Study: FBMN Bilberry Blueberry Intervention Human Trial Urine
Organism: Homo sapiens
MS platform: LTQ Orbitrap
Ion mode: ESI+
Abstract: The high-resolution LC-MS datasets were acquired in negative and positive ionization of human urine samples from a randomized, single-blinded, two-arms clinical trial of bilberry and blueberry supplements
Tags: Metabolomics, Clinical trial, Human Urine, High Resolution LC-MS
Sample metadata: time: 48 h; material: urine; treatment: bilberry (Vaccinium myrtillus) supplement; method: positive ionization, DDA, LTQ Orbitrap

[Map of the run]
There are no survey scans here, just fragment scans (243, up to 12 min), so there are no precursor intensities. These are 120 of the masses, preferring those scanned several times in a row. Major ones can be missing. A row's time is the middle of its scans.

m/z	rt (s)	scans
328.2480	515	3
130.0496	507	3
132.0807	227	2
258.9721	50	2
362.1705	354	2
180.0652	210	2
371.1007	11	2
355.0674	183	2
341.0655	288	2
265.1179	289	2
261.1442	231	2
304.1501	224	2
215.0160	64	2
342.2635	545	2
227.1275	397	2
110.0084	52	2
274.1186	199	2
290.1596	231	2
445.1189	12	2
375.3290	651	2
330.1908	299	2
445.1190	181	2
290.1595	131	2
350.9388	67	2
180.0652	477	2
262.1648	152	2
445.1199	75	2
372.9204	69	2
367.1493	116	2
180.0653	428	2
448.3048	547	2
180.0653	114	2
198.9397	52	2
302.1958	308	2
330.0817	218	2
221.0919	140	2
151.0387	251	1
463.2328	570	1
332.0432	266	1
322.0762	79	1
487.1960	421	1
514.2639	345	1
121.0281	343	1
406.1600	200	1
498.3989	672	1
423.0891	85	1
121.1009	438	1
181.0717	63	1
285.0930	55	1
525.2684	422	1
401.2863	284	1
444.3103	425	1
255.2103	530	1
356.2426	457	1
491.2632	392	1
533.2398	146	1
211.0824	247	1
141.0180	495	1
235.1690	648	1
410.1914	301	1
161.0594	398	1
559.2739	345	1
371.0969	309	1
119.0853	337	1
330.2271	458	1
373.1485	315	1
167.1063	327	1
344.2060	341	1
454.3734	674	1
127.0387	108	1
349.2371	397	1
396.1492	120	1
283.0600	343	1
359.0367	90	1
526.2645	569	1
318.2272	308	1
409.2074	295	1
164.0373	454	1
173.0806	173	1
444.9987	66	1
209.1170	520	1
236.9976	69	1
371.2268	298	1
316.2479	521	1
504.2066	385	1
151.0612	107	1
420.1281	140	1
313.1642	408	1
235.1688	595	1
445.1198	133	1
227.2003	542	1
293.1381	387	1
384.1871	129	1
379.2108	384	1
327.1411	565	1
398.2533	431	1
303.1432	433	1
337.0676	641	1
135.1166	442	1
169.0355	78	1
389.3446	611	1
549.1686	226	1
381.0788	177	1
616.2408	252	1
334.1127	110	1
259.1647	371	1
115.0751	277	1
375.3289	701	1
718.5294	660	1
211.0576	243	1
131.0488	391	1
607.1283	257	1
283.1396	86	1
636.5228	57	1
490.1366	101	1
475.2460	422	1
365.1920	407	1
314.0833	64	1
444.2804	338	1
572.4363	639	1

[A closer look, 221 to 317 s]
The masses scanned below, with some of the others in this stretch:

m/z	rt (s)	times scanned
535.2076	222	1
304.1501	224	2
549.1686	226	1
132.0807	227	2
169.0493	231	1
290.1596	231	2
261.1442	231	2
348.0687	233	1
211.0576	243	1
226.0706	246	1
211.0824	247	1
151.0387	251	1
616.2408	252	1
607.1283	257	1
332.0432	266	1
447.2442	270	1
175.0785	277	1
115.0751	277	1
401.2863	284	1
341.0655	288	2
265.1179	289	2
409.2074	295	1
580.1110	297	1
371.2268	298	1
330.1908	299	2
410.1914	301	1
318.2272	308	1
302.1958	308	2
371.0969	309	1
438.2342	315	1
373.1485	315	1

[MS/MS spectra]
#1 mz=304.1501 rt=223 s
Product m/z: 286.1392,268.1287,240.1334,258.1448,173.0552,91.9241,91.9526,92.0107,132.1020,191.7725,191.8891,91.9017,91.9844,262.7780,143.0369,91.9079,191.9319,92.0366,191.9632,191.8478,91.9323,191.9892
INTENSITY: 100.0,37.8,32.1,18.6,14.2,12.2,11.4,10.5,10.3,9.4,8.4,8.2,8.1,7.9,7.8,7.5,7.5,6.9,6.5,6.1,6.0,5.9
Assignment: Ion formula probably C12H22N3O6+. A better scan would help confirm this.
Fragment ions:
132.1020 = C6H14NO2+ loss of C6H8N2O4
173.0552 = C6H9N2O4+ loss of C6H13NO2
240.1334 = C11H18N3O3+ loss of CH2O2 + H2O
258.1448 = C11H20N3O4+ loss of CH2O2
268.1287 = C12H18N3O4+ loss of 2 H2O
286.1392 = C12H20N3O5+ loss of H2O
Possible structures for C12H21N3O6 [M+H]+ (probability):
0.15 1,3,5-tris(2-hydroxypropyl)-1,3,5-triazinane-2,4,6-trione, CC(O)Cn1c(=O)n(CC(C)O)c(=O)n(CC(C)O)c1=O
0.85 none of these

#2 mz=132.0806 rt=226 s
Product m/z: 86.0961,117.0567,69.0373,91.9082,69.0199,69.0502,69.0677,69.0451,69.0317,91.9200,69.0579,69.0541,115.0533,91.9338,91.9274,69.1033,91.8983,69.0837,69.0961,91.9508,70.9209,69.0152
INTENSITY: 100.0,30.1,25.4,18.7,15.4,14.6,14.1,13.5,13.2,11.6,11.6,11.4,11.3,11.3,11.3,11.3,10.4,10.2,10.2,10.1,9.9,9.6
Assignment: Ion formula probably C9H10N+. Some main peaks are unassigned, so the spectrum may be mixed.

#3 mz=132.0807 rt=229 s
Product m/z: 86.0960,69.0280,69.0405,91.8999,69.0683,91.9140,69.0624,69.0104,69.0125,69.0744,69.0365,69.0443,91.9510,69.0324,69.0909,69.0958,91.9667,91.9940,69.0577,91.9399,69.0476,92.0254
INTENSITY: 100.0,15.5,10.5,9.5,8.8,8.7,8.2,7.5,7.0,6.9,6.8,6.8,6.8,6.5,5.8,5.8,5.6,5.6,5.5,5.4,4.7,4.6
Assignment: Ion formula probably C9H10N+. A better scan would help confirm this. Some main peaks are unassigned, so the spectrum may be mixed.

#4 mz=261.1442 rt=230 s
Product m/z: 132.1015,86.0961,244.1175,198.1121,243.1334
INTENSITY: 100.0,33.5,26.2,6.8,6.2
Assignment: Tentative: gamma-Glutamylleucine (C11H20N2O5, [M+H]+), CC(C)CC(NC(=O)CCC(N)C(=O)O)C(=O)O, or a close isomer. Belongs to Carboxylic acids and derivatives.
Fragment ions:
86.0961 = C5H12N+ loss of C6H9NO5
132.1015 = C6H14NO2+ loss of C5H7NO3
198.1121 = C10H16NO3+ loss of CH5NO2
243.1334 = C11H19N2O4+ loss of H2O
244.1175 = C11H18NO5+ loss of NH3

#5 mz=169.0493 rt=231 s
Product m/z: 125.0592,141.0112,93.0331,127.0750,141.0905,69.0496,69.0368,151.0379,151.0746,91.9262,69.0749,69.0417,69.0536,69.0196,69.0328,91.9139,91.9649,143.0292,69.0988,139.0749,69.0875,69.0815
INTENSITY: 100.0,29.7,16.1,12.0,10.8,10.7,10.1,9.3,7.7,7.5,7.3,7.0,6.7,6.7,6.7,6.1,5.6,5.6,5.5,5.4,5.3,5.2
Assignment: Ion C8H9O4+, likely [M+H]+ of C8H8O4; structure open.
Fragment ions:
69.0328 = C4H5O+ loss of C4H4O3
93.0331 = C6H5O+ loss of C2H4O3
125.0592 = C7H9O2+ loss of CO2
151.0379 = C8H7O3+ loss of H2O

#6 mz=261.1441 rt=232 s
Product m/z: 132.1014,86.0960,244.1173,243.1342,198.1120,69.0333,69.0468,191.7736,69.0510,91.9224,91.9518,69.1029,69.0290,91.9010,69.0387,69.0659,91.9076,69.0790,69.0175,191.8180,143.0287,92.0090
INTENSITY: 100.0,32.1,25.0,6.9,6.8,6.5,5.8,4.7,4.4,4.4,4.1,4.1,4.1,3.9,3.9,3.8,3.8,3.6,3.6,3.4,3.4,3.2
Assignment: Tentatively gamma-Glutamylleucine, CC(C)CC(NC(=O)CCC(N)C(=O)O)C(=O)O or a related isomer (C11H20N2O5, [M+H]+). Likely class: Carboxylic acids and derivatives.
Fragment ions:
69.0333 = C4H5O+ loss of C7H16N2O4
86.0960 = C5H12N+ loss of C6H9NO5
132.1014 = C6H14NO2+ loss of C5H7NO3
198.1120 = C10H16NO3+ loss of CH5NO2
243.1342 = C11H19N2O4+ loss of H2O
244.1173 = C11H18NO5+ loss of NH3
Possible structures for C11H20N2O5 [M+H]+ (probability):
0.41 gamma-Glutamylleucine, CC(C)CC(NC(=O)CCC(N)C(=O)O)C(=O)O
0.26 gamma-Glu-Ile, CCC(C)C(NC(=O)CCC(N)C(=O)O)C(=O)O
0.33 none of these

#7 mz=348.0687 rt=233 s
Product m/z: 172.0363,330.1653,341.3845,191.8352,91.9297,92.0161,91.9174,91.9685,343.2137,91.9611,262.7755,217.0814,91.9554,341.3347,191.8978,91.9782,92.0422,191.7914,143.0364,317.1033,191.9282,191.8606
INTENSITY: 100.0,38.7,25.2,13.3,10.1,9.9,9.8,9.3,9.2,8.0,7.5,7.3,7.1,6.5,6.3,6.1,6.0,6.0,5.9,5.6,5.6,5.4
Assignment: Ion formula probably C14H15NNaO8+. This ion alone may not settle the call.
Fragment ions:
172.0363 = C8H7NNaO2+ loss of C6H8O6

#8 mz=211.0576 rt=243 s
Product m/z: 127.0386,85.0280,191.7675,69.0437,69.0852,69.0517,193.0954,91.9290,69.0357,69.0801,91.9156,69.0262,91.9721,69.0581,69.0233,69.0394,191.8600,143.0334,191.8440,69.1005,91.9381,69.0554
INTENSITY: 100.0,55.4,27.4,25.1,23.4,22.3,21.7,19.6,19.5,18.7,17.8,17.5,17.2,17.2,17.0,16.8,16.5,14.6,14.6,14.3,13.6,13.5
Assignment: Ion formula probably C8H12NaO5+. This ion alone may not settle the call. Some main peaks are unassigned, so the spectrum may be mixed.

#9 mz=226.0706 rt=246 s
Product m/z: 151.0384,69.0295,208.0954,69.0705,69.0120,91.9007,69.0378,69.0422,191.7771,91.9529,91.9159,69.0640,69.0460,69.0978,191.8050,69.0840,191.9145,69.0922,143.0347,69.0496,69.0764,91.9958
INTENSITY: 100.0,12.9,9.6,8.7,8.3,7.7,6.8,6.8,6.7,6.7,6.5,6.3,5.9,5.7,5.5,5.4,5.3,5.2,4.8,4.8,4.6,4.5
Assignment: Ion formula probably C10H12NO5+. Likely class: Carboxylic acids and derivatives.
Fragment ions:
69.0705 = C5H9+ loss of C5H3NO5
151.0384 = C8H7O3+ loss of C2H5NO2

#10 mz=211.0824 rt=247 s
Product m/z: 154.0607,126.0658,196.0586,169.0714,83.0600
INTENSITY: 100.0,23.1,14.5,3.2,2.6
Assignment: C8H10N4O3, seen as [M+H]+. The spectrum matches 1,3,7-trimethyluric acid, Cn1c(=O)c2c(nc(O)n2C)n(C)c1=O (MSI level 2). Belongs to Imidazopyrimidines.
Fragment ions:
83.0600 = C4H7N2+ loss of C4H4N2O3
126.0658 = C5H8N3O+ loss of C3H3NO2
154.0607 = C6H8N3O2+ loss of C2H3NO
196.0586 = C7H8N4O3+•

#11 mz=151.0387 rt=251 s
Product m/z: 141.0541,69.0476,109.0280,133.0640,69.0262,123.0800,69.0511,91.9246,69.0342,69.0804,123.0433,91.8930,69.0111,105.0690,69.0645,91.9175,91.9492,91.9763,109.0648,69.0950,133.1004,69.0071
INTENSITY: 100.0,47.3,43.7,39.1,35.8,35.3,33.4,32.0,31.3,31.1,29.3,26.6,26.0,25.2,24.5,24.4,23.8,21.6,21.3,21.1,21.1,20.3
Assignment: Ion formula probably C8H7O3+. Some main peaks are unassigned, so the spectrum may be mixed.

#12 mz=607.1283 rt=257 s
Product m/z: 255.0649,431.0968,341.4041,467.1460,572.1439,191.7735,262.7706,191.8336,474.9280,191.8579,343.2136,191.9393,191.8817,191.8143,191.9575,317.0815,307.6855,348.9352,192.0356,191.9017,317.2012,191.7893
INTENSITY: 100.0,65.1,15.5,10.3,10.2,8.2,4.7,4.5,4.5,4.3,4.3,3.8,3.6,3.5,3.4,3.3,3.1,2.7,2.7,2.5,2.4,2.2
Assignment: Ion formula probably C27H27O16+.
Fragment ions:
255.0649 = C15H11O4+
431.0968 = C21H19O10+ loss of C6H8O6
Possible structures for C27H26O16 [M+H]+ (probability):
0.14 Daidzein diglucuronide, O=C(O)C1OC(Oc2ccc(-c3coc4cc(OC5OC(C(=O)O)C(O)C(O)C5O)ccc4c3=O)cc2)C(O)C(O)C1O
0.86 none of these

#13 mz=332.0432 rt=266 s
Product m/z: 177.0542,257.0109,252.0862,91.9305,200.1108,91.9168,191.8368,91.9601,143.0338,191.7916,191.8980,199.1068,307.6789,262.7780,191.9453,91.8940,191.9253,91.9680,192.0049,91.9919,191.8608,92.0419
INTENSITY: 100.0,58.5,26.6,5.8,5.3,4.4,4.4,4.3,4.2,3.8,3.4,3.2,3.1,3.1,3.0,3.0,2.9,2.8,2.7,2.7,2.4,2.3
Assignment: Ion formula probably C12H14NO8S+.
Fragment ions:
143.0338 = C6H7O4+ loss of C6H7NO4S
177.0542 = C10H9O3+ loss of C2H5NO5S
252.0862 = C12H14NO5+ loss of SO3
257.0109 = C10H9O6S+ loss of C2H5NO2

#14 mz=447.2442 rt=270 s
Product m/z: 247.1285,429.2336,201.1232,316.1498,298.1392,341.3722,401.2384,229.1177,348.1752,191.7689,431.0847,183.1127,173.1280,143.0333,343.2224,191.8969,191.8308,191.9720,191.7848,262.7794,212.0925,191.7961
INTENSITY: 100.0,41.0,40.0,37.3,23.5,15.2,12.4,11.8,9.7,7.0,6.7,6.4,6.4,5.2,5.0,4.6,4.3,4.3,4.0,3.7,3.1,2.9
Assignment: Ion C19H35N4O8+, likely [M+H]+ of C19H34N4O8; structure open.
Fragment ions:
143.0333 = C6H7O4+
173.1280 = C8H17N2O2+
183.1127 = C9H15N2O2+
201.1232 = C9H17N2O3+
229.1177 = C10H17N2O4+
247.1285 = C10H19N2O5+
298.1392 = C13H20N3O5+ loss of C6H15NO3
316.1498 = C13H22N3O6+ loss of C6H13NO2
343.2224 = C17H31N2O5+ loss of C2H4N2O3
348.1752 = C14H26N3O7+ loss of C5H9NO
401.2384 = C18H33N4O6+ loss of CH2O2
429.2336 = C19H33N4O7+ loss of H2O

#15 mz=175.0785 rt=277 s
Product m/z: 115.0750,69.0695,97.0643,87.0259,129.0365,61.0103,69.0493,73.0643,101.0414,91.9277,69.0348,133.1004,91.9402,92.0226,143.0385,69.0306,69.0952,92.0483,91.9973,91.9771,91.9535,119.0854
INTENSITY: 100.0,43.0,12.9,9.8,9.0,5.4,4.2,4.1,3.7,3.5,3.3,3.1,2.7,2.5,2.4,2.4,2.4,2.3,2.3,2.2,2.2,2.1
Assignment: Composition C8H15O2S+; not identified further.
Fragment ions:
61.0103 = C2H5S+ loss of C6H10O2
69.0695 = C5H9+ loss of C3H6O2S
73.0643 = C4H9O+ loss of C4H6OS
87.0259 = C4H7S+ loss of C4H8O2
97.0643 = C6H9O+ loss of C2H6OS
115.0750 = C6H11O2+ loss of C2H4S
129.0365 = C6H9OS+ loss of C2H6O

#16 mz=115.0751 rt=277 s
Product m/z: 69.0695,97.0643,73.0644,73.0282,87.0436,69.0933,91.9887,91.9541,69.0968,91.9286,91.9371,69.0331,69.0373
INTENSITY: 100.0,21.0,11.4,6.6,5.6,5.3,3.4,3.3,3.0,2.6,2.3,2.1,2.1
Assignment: Ion C6H11O2+, likely [M+H]+ of C6H10O2; structure open. Likely class: Lactones.
Fragment ions:
69.0695 = C5H9+ loss of CH2O2
73.0282 = C3H5O2+ loss of C3H6
73.0644 = C4H9O+ loss of C2H2O
87.0436 = C4H7O2+ loss of C2H4
97.0643 = C6H9O+ loss of H2O
Possible structures for C6H10O2 [M+H]+ (probability):
0.21 Caprolactone, O=C1CCCCCO1
0.07 5-Hexanolide, CC1CCCC(=O)O1
0.05 Gamma-Caprolactone, CCC1CCC(=O)O1
0.67 none of these

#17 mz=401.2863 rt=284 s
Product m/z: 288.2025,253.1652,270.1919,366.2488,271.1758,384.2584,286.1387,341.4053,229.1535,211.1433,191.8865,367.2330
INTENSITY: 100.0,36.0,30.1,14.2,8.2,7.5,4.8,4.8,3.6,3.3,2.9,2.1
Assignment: [M+H]+ of C18H36N6O4; probably leucylisoleucylarginine, CCC(C)C(NC(=O)C(N)CC(C)C)C(=O)NC(CCCN=C(N)N)C(=O)O or a near isomer. Likely class: Polypeptides.
Fragment ions:
253.1652 = C12H21N4O2+ loss of C6H16N2O2
270.1919 = C12H24N5O2+ loss of C6H13NO2
271.1758 = C12H23N4O3+ loss of C6H14N2O
288.2025 = C12H26N5O3+ loss of C6H11NO
366.2488 = C18H32N5O3+ loss of H2O + NH3
384.2584 = C18H34N5O4+ loss of NH3

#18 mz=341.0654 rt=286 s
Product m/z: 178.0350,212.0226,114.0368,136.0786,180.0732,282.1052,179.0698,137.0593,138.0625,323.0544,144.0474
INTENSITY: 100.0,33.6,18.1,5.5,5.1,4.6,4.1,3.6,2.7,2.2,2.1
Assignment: [M+H]+ of C11H20N2O4S3; best candidate, uncertain: Thujan-3-ol, CC(=O)NC(CSC(S)=NCCCC[S+](C)[O-])C(=O)O. Likely class: Carboxylic acids and derivatives.
Fragment ions:
114.0368 = C5H8NS+
136.0786 = C5H14NOS+
178.0350 = C6H12NOS2+ loss of C5H9NO3S
179.0698 = C10H11O3+
212.0226 = C6H14NOS3+ loss of C5H7NO3
Possible structures for C11H20N2O4S3 [M+H]+ (probability):
0.50 Thujan-3-ol, CC(=O)NC(CSC(S)=NCCCC[S+](C)[O-])C(=O)O
0.50 none of these

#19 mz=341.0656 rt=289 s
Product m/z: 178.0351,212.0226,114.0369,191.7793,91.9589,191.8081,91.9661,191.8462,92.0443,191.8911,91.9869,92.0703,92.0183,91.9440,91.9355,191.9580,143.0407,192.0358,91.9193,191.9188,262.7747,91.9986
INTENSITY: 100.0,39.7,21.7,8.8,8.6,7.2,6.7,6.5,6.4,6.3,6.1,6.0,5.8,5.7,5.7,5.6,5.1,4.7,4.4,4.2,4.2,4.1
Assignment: Ion C11H21N2O4S3+, likely [M+H]+ of C11H20N2O4S3; structure open. Likely class: Carboxylic acids and derivatives.
Fragment ions:
91.9986 = CH2NO4+
92.0703 = C3H10NO2+
114.0369 = C5H8NS+
178.0351 = C6H12NOS2+ loss of C5H9NO3S
212.0226 = C6H14NOS3+ loss of C5H7NO3
Possible structures for C11H20N2O4S3 [M+H]+ (probability):
0.38 Thujan-3-ol, CC(=O)NC(CSC(S)=NCCCC[S+](C)[O-])C(=O)O
0.06 CSC(=NCCC[S+](C)[O-])SCC(NC(C)=O)C(=O)O (in silico)
0.56 none of these

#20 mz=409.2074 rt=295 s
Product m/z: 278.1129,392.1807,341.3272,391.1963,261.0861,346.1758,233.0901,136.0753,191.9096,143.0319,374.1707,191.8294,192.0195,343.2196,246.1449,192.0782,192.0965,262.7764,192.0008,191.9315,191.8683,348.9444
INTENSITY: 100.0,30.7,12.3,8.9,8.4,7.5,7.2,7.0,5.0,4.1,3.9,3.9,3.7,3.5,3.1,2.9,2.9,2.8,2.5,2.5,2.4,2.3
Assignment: Ion C19H29N4O6+, likely [M+H]+ of C19H28N4O6; structure open.
Fragment ions:
136.0753 = C8H10NO+
261.0861 = C13H13N2O4+ loss of C6H16N2O2
278.1129 = C13H16N3O4+ loss of C6H13NO2
346.1758 = C18H24N3O4+ loss of CH5NO2
391.1963 = C19H27N4O5+ loss of H2O
392.1807 = C19H26N3O6+ loss of NH3
Possible structures for C19H28N4O6 [M+H]+ (probability):
0.14 Tyr-Asn-Leu, CC(C)CC(NC(=O)C(CC(N)=O)NC(=O)C(N)Cc1ccc(O)cc1)C(=O)O
0.13 Asn-Tyr-Leu, CC(C)CC(NC(=O)C(Cc1ccc(O)cc1)NC(=O)C(N)CC(N)=O)C(=O)O
0.12 Tyr-Asn-Ile, CCC(C)C(NC(=O)C(CC(N)=O)NC(=O)C(N)Cc1ccc(O)cc1)C(=O)O
0.03 CC(C)CC(NC(=O)CNC(=O)CNC(=O)C(N)Cc1ccc(O)cc1)C(=O)O (in silico)
0.58 none of these

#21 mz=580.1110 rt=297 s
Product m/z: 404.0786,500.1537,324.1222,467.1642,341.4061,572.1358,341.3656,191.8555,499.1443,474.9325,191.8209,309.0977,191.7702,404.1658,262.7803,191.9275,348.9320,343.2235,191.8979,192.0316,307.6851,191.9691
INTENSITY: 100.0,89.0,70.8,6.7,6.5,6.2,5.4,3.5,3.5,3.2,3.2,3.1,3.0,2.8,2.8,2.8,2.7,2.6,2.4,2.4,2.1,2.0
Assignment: Ion C25H26NO13S+, likely [M+H]+ of C25H25NO13S; structure open.
Fragment ions:
324.1222 = C19H18NO4+
404.0786 = C19H18NO7S+ loss of C6H8O6
500.1537 = C25H26NO10+ loss of SO3

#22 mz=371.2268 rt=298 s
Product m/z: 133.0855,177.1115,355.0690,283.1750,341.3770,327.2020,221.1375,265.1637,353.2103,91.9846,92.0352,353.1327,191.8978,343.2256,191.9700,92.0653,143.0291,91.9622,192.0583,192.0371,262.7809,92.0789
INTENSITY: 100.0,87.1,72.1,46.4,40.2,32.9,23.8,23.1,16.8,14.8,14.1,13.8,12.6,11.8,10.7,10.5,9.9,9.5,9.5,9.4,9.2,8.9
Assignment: Composition C16H35O9+; not identified further.
Fragment ions:
133.0855 = C6H13O3+
177.1115 = C8H17O4+ loss of C8H18O5
221.1375 = C10H21O5+ loss of C6H14O4
265.1637 = C12H25O6+ loss of C4H10O3
283.1750 = C12H27O7+ loss of C4H8O2

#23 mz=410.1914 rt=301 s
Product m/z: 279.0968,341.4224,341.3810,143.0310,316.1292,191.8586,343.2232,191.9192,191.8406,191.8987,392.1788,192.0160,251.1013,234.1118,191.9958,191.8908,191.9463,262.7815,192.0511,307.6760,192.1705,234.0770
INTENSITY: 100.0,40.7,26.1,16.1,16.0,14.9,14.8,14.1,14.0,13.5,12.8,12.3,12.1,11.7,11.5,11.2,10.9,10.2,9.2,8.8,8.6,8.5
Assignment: Ion formula probably C19H28N3O7+. Some main peaks are unassigned, so the spectrum may be mixed.

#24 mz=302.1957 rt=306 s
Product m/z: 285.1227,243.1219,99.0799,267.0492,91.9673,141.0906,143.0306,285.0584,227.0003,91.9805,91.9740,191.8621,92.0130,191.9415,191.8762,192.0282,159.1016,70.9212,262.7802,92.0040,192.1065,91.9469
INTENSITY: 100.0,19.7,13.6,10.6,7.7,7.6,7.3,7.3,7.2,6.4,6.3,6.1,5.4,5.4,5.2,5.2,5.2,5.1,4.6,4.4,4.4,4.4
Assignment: Ion formula probably C15H28NO5+. Some main peaks are unassigned, so the spectrum may be mixed.

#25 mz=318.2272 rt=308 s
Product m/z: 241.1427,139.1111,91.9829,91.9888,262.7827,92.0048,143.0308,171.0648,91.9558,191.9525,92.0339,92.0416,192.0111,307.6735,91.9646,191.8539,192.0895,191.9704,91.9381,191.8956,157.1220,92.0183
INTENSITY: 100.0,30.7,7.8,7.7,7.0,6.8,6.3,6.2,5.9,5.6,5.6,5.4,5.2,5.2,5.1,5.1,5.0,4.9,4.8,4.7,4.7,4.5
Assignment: Ion formula probably C16H32NO5+.
Fragment ions:
92.0339 = C2H6NO3+
139.1111 = C9H15O+ loss of C7H17NO4
157.1220 = C9H17O2+ loss of C7H15NO3
171.0648 = C8H11O4+
241.1427 = C13H21O4+

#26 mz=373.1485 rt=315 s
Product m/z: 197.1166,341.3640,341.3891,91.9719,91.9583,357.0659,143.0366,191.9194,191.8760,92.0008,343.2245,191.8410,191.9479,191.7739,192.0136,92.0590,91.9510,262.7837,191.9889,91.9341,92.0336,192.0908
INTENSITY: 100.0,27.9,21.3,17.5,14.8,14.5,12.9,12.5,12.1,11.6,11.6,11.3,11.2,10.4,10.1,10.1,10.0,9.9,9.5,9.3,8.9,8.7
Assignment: Ion formula probably C17H25O9+. Some main peaks are unassigned, so the spectrum may be mixed.

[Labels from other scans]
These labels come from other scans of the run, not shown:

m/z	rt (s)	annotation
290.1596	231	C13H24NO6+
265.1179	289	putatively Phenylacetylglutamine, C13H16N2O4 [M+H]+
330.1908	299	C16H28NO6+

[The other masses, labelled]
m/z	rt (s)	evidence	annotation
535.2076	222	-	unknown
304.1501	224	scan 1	tentatively C12H22N3O6+
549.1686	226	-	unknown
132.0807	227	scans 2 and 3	tentatively C9H10N+ (the spectrum may be mixed)
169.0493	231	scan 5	probably C8H8O4 [M+H]+
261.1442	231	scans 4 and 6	tentatively gamma-Glutamylleucine or an isomer, C11H20N2O5 [M+H]+
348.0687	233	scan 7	tentatively C14H15NNaO8+
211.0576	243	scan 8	tentatively C8H12NaO5+ (the spectrum may be mixed)
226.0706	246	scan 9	tentatively C10H12NO5+
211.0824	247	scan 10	putatively 1,3,7-trimethyluric acid, C8H10N4O3 [M+H]+
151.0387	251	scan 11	tentatively C8H7O3+ (the spectrum may be mixed)
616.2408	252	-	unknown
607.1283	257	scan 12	tentatively C27H27O16+
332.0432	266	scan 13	tentatively C12H14NO8S+
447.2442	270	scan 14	probably C19H34N4O8 [M+H]+
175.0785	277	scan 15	C8H15O2S+
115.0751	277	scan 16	probably C6H10O2 [M+H]+
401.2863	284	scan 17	likely leucylisoleucylarginine or an isomer, C18H36N6O4 [M+H]+
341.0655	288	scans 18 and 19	tentatively Thujan-3-ol, C11H20N2O4S3 [M+H]+
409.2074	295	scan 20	probably C19H28N4O6 [M+H]+
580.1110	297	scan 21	probably C25H25NO13S [M+H]+
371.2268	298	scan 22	C16H35O9+
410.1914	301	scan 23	tentatively C19H28N3O7+ (the spectrum may be mixed)
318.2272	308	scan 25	tentatively C16H32NO5+
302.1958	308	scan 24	tentatively C15H28NO5+ (the spectrum may be mixed)
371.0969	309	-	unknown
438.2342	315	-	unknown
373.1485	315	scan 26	tentatively C17H25O9+ (the spectrum may be mixed)